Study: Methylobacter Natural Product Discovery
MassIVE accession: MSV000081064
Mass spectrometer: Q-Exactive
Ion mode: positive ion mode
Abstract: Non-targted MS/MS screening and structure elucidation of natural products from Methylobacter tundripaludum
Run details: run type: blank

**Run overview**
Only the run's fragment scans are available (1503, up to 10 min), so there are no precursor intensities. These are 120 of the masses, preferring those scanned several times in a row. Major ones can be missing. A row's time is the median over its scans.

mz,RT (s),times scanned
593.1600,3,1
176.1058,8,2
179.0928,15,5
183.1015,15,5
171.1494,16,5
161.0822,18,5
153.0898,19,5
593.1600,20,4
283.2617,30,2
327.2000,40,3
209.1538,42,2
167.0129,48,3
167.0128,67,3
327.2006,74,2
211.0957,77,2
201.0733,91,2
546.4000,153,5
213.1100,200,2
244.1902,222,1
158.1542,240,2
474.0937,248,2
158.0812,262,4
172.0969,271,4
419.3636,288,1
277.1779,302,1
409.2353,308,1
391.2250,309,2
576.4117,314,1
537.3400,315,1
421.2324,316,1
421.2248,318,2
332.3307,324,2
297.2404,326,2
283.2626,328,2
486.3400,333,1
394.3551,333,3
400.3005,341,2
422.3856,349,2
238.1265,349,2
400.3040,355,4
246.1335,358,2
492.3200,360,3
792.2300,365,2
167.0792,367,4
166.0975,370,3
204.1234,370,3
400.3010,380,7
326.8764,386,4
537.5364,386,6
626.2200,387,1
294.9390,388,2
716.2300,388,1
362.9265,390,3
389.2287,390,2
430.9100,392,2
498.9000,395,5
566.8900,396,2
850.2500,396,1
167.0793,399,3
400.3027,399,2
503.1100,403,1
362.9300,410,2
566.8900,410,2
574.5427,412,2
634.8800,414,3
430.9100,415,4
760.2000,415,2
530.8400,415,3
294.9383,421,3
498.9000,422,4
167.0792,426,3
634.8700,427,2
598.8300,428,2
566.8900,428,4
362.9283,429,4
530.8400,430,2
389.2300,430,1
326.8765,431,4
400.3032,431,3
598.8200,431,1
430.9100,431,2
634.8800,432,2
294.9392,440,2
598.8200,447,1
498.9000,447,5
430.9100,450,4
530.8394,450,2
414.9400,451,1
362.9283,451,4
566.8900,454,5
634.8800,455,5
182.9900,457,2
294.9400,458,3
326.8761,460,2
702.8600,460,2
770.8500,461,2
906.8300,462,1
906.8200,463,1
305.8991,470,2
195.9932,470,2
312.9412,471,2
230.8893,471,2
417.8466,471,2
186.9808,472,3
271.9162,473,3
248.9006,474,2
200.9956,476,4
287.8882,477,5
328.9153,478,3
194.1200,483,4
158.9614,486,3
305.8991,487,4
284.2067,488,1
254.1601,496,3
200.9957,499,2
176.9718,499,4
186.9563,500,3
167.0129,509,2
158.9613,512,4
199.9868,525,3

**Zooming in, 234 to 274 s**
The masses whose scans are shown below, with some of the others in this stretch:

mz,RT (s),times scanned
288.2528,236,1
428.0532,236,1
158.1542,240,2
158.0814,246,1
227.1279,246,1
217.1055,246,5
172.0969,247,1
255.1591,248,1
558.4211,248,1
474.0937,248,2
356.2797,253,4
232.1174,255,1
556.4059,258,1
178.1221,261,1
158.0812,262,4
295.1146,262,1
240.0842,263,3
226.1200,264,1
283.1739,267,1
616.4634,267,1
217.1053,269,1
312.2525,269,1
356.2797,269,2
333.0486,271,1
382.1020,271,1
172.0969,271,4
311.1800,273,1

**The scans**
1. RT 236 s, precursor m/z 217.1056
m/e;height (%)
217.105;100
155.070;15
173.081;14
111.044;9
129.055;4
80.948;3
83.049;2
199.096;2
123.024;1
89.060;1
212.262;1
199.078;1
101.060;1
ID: [M+H]+ of C10H16O5; a weak lead is Lactone G (AA-DEG), O=C1CCCCC(=O)OCCOCCO1 or something close to it.
Chance of each structure for C10H16O5 [M+H]+: 47% Lactone G (AA-DEG), O=C1CCCCC(=O)OCCOCCO1 | 53% other
Assigned peaks: 83.049 C5H7O+ loss of C5H10O4 | 89.060 C4H9O2+ loss of C6H8O3 | 111.044 C6H7O2+ loss of C4H10O3 | 129.055 C6H9O3+ loss of C4H8O2 | 155.070 C8H11O3+ loss of C2H6O2 | 173.081 C8H13O4+ loss of C2H4O | 199.096 C10H15O4+ loss of H2O | 217.105 C10H17O5+ precursor

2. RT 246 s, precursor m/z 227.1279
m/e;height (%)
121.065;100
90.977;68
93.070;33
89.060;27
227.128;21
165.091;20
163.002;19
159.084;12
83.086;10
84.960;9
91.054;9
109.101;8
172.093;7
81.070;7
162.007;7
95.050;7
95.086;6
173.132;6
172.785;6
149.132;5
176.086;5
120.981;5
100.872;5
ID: [M+H]+ of C12H18O4; a weak lead is 2-[2-(2-phenoxyethoxy)ethoxy]ethanol, OCCOCCOCCOc1ccccc1 or something close to it.
Chance of each structure for C12H18O4 [M+H]+: 36% 2-[2-(2-phenoxyethoxy)ethoxy]ethanol, OCCOCCOCCOc1ccccc1 | 64% other
Assigned peaks: 81.070 C6H9+ loss of C6H10O4 | 83.086 C6H11+ loss of C6H8O4 | 89.060 C4H9O2+ loss of C8H10O2 | 91.054 C7H7+ loss of C5H12O4 | 93.070 C7H9+ loss of C5H10O4 | 95.050 C6H7O+ loss of C6H12O3 | 95.086 C7H11+ loss of C5H8O4 | 109.101 C8H13+ loss of C4H6O4 | 121.065 C8H9O+ loss of C4H10O3 | 149.132 C11H17+ loss of CH2O4 | 165.091 C10H13O2+ loss of C2H6O2 | 227.128 C12H19O4+ precursor

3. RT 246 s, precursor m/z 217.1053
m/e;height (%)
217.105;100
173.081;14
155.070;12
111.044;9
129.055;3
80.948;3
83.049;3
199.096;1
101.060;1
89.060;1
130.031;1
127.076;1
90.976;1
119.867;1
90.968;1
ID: [M+H]+ of C10H16O5; a weak lead is Lactone G (AA-DEG), O=C1CCCCC(=O)OCCOCCO1 or something close to it.
Chance of each structure for C10H16O5 [M+H]+: 47% Lactone G (AA-DEG), O=C1CCCCC(=O)OCCOCCO1 | 53% other
Assigned peaks: 83.049 C5H7O+ loss of C5H10O4 | 89.060 C4H9O2+ loss of C6H8O3 | 101.060 C5H9O2+ loss of C5H8O3 | 111.044 C6H7O2+ loss of C4H10O3 | 127.076 C7H11O2+ loss of C3H6O3 | 129.055 C6H9O3+ loss of C4H8O2 | 155.070 C8H11O3+ loss of C2H6O2 | 173.081 C8H13O4+ loss of C2H4O | 199.096 C10H15O4+ loss of H2O | 217.105 C10H17O5+ precursor

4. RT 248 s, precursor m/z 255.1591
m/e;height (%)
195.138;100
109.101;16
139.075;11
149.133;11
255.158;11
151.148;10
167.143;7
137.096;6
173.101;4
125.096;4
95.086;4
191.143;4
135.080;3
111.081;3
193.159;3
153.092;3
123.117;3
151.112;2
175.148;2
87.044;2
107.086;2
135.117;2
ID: Ion formula C14H23O4+; adduct and structure open.
Assigned peaks: 109.101 C8H13+ loss of C6H10O4 | 137.096 C9H13O+ loss of C5H10O3 | 139.075 C8H11O2+ loss of C6H12O2 | 149.133 C11H17+ loss of C3H6O4 | 151.148 C11H19+ loss of C3H4O4 | 167.143 C11H19O+ loss of C3H4O3 | 195.138 C12H19O2+ loss of C2H4O2 | 255.158 C14H23O4+ precursor

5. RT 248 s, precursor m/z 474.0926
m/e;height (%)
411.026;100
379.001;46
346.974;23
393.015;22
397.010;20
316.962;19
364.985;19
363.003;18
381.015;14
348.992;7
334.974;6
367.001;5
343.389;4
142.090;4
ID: Formula: undetermined. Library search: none.

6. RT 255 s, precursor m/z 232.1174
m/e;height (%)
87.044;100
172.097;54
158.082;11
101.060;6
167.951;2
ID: Ion C10H18NO5+, likely [M+H]+ of C10H17NO5; structure open. Likely class: Carboxylic acids and derivatives.
Chance of each structure for C10H17NO5 [M+H]+: 51% 2-[acetyl(2-acetyloxyethyl)amino]ethyl acetate, CC(=O)OCCN(CCOC(C)=O)C(C)=O | 49% other
Assigned peaks: 87.044 C4H7O2+ loss of C6H11NO3 | 101.060 C5H9O2+ loss of C5H9NO3 | 158.082 C7H12NO3+ loss of C3H6O2 | 172.097 C8H14NO3+ loss of C2H4O2

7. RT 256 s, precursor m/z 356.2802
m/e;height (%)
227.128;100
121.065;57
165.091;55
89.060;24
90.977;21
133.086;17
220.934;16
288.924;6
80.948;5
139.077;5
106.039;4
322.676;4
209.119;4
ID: Ion C20H38NO4+, likely [M+NH4]+ of C20H34O4; structure open.
Chance of each structure for C20H34O4 [M+NH4]+: 21% CC(C)(C)CC(C)(C)c1ccc(OCCOCCOCCO)cc1 | 6% CCCCCC(C)(C)c1ccc(OCCOCCOCCO)cc1 | 73% other
Assigned peaks: 121.065 C8H9O+ | 139.077 C8H11O2+ | 165.091 C10H13O2+ | 227.128 C12H19O4+ loss of C8H19N

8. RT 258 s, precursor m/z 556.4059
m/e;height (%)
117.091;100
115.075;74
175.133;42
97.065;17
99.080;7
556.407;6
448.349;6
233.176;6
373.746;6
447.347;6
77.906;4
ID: Ion C27H58NO10+, likely [M+NH4]+ of C27H54O10; structure open.
Assigned peaks: 97.065 C6H9O+ | 99.080 C6H11O+ | 115.075 C6H11O2+ | 117.091 C6H13O2+ | 175.133 C9H19O3+ | 233.176 C12H25O4+ | 556.407 C27H58NO10+ precursor

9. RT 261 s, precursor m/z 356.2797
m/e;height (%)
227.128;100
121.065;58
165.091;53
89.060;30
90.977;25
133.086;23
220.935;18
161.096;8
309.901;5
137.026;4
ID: Ion C20H38NO4+, likely [M+NH4]+ of C20H34O4; structure open.
Chance of each structure for C20H34O4 [M+NH4]+: 21% CC(C)(C)CC(C)(C)c1ccc(OCCOCCOCCO)cc1 | 6% CCCCCC(C)(C)c1ccc(OCCOCCOCCO)cc1 | 73% other
Assigned peaks: 121.065 C8H9O+ | 161.096 C11H13O+ | 165.091 C10H13O2+ | 227.128 C12H19O4+ loss of C8H19N

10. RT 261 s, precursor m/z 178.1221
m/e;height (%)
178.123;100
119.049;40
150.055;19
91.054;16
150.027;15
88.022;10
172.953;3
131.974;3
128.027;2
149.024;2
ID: Ion formula C11H16NO+; adduct and structure open. A better scan would help confirm this.
Assigned peaks: 91.054 C7H7+ loss of C4H9NO | 119.049 C8H7O+ loss of C3H9N | 178.123 C11H16NO+ precursor

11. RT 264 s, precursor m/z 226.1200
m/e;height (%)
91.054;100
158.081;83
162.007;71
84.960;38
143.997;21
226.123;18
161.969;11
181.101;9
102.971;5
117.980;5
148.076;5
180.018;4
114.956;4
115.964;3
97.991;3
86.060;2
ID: Ion formula probably C15H16NO+. Some main peaks are unassigned, so the spectrum may be mixed.

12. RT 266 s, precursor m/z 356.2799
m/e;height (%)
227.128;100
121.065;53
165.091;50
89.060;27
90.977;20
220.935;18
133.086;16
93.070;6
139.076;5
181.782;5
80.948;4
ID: Ion C20H38NO4+, likely [M+NH4]+ of C20H34O4; structure open.
Chance of each structure for C20H34O4 [M+NH4]+: 21% CC(C)(C)CC(C)(C)c1ccc(OCCOCCOCCO)cc1 | 6% CCCCCC(C)(C)c1ccc(OCCOCCOCCO)cc1 | 73% other
Assigned peaks: 93.070 C7H9+ | 121.065 C8H9O+ | 139.076 C8H11O2+ | 165.091 C10H13O2+ | 227.128 C12H19O4+ loss of C8H19N

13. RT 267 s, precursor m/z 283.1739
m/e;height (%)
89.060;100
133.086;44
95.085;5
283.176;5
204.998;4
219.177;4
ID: Likely Hexaethylene glycol, OCCOCCOCCOCCOCCOCCO (C12H26O7, [M+H]+). Likely class: Organooxygen compounds.
Chance of each structure for C12H26O7 [M+H]+: 90% Hexaethylene glycol, OCCOCCOCCOCCOCCOCCO | 10% other
Assigned peaks: 89.060 C4H9O2+ (*CCOCCO) | 95.085 C7H11+ | 133.086 C6H13O3+ (*CCOCCOCCO) | 283.176 C12H27O7+ precursor

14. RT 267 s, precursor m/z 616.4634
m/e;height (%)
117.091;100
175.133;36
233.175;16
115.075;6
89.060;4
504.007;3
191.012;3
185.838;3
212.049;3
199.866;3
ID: [M+NH4]+ of C30H62O11: PPG (10), CC(O)COC(C)COC(C)COC(C)COC(C)COC(C)COC(C)COC(C)COC(C)COC(C)CO, or an isomer much like it. Likely class: Organooxygen compounds.
Chance of each structure for C30H62O11 [M+NH4]+: 47% PPG (10), CC(O)COC(C)COC(C)COC(C)COC(C)COC(C)COC(C)COC(C)COC(C)COC(C)CO | 10% CC(O)COC(C)COC(C)COC(C)COC(C)COCC(C)OCC(C)OCC(C)OCC(C)OCC(C)O | 43% other
Assigned peaks: 115.075 C6H11O2+ | 117.091 C6H13O2+ | 175.133 C9H19O3+ | 233.175 C12H25O4+

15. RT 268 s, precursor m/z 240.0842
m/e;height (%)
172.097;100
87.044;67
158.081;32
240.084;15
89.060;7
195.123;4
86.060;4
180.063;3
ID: Low-mass fragments fit 89.060 C4H9O2+, 87.044 C4H7O2+. Ranked ion formulas (unconfirmed): C11H14NO5+, score 0.21. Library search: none.

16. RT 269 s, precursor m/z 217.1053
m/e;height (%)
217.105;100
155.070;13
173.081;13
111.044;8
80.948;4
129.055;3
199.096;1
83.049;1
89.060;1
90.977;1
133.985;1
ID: Ion C10H17O5+, likely [M+H]+ of C10H16O5; structure open.
Assigned peaks: 83.049 C5H7O+ loss of C5H10O4 | 89.060 C4H9O2+ loss of C6H8O3 | 111.044 C6H7O2+ loss of C4H10O3 | 129.055 C6H9O3+ loss of C4H8O2 | 155.070 C8H11O3+ loss of C2H6O2 | 173.081 C8H13O4+ loss of C2H4O | 199.096 C10H15O4+ loss of H2O | 217.105 C10H17O5+ precursor

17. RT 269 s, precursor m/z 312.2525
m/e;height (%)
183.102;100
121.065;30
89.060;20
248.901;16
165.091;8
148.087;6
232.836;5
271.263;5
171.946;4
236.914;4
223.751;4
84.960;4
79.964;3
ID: [M+NH4]+ of C18H30O3; best candidate, uncertain: NP-40, CC(C)(C)CC(C)(C)c1ccc(OCCOCCO)cc1.
Chance of each structure for C18H30O3 [M+NH4]+: 58% NP-40, CC(C)(C)CC(C)(C)c1ccc(OCCOCCO)cc1 | 42% other
Assigned peaks: 121.065 C8H9O+ | 165.091 C10H13O2+ | 183.102 C10H15O3+ loss of C8H19N

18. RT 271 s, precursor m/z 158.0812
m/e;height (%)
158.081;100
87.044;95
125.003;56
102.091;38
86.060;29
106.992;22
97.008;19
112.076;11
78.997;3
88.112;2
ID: Ion formula probably C7H12NO3+.
Assigned peaks: 86.060 C4H8NO+ loss of C3H4O2 | 87.044 C4H7O2+ loss of C3H5NO | 102.091 C5H12NO+ loss of C2O2 | 112.076 C6H10NO+ loss of CH2O2 | 158.081 C7H12NO3+ precursor

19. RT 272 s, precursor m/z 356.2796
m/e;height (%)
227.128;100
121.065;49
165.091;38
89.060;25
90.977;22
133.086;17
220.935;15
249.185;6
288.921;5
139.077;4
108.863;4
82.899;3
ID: Ion C20H38NO4+, likely [M+NH4]+ of C20H34O4; structure open.
Chance of each structure for C20H34O4 [M+NH4]+: 21% CC(C)(C)CC(C)(C)c1ccc(OCCOCCOCCO)cc1 | 6% CCCCCC(C)(C)c1ccc(OCCOCCOCCO)cc1 | 73% other
Assigned peaks: 121.065 C8H9O+ | 165.091 C10H13O2+ | 227.128 C12H19O4+ loss of C8H19N

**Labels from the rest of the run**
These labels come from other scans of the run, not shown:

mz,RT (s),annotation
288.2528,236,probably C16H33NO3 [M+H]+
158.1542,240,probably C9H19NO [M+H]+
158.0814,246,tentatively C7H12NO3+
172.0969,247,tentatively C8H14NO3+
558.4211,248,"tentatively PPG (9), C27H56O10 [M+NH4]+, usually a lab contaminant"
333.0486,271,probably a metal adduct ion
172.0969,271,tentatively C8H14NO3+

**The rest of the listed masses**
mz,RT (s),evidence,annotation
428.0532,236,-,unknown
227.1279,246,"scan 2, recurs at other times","tentatively 2-[2-(2-phenoxyethoxy)ethoxy]ethanol or an isomer, C12H18O4 [M+H]+, usually a lab contaminant (perhaps background, or a peak's tail)"
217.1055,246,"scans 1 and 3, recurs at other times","tentatively Lactone G (AA-DEG) or an isomer, C10H16O5 [M+H]+, usually a lab contaminant (perhaps background, or a peak's tail)"
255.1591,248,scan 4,C14H23O4+
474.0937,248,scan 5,unknown
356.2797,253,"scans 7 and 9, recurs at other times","probably C20H34O4 [M+NH4]+ (perhaps background, or a peak's tail)"
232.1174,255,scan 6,probably C10H17NO5 [M+H]+
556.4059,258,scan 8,probably C27H54O10 [M+NH4]+
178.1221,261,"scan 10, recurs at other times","probably C11H16NO+ (perhaps background, or a peak's tail)"
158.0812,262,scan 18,tentatively C7H12NO3+
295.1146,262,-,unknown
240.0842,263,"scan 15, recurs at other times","unknown (perhaps background, or a peak's tail)"
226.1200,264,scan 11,tentatively C15H16NO+ (the spectrum may be mixed)
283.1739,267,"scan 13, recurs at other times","likely Hexaethylene glycol, C12H26O7 [M+H]+, usually a lab contaminant (perhaps background, or a peak's tail)"
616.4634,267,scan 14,"PPG (10) or an isomer, C30H62O11 [M+NH4]+, usually a lab contaminant"
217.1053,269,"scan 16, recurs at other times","probably C10H16O5 [M+H]+ (perhaps background, or a peak's tail)"
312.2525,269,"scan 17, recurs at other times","tentatively NP-40, C18H30O3 [M+NH4]+, usually a lab contaminant (perhaps background, or a peak's tail)"
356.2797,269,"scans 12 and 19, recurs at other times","probably C20H34O4 [M+NH4]+ (perhaps background, or a peak's tail)"
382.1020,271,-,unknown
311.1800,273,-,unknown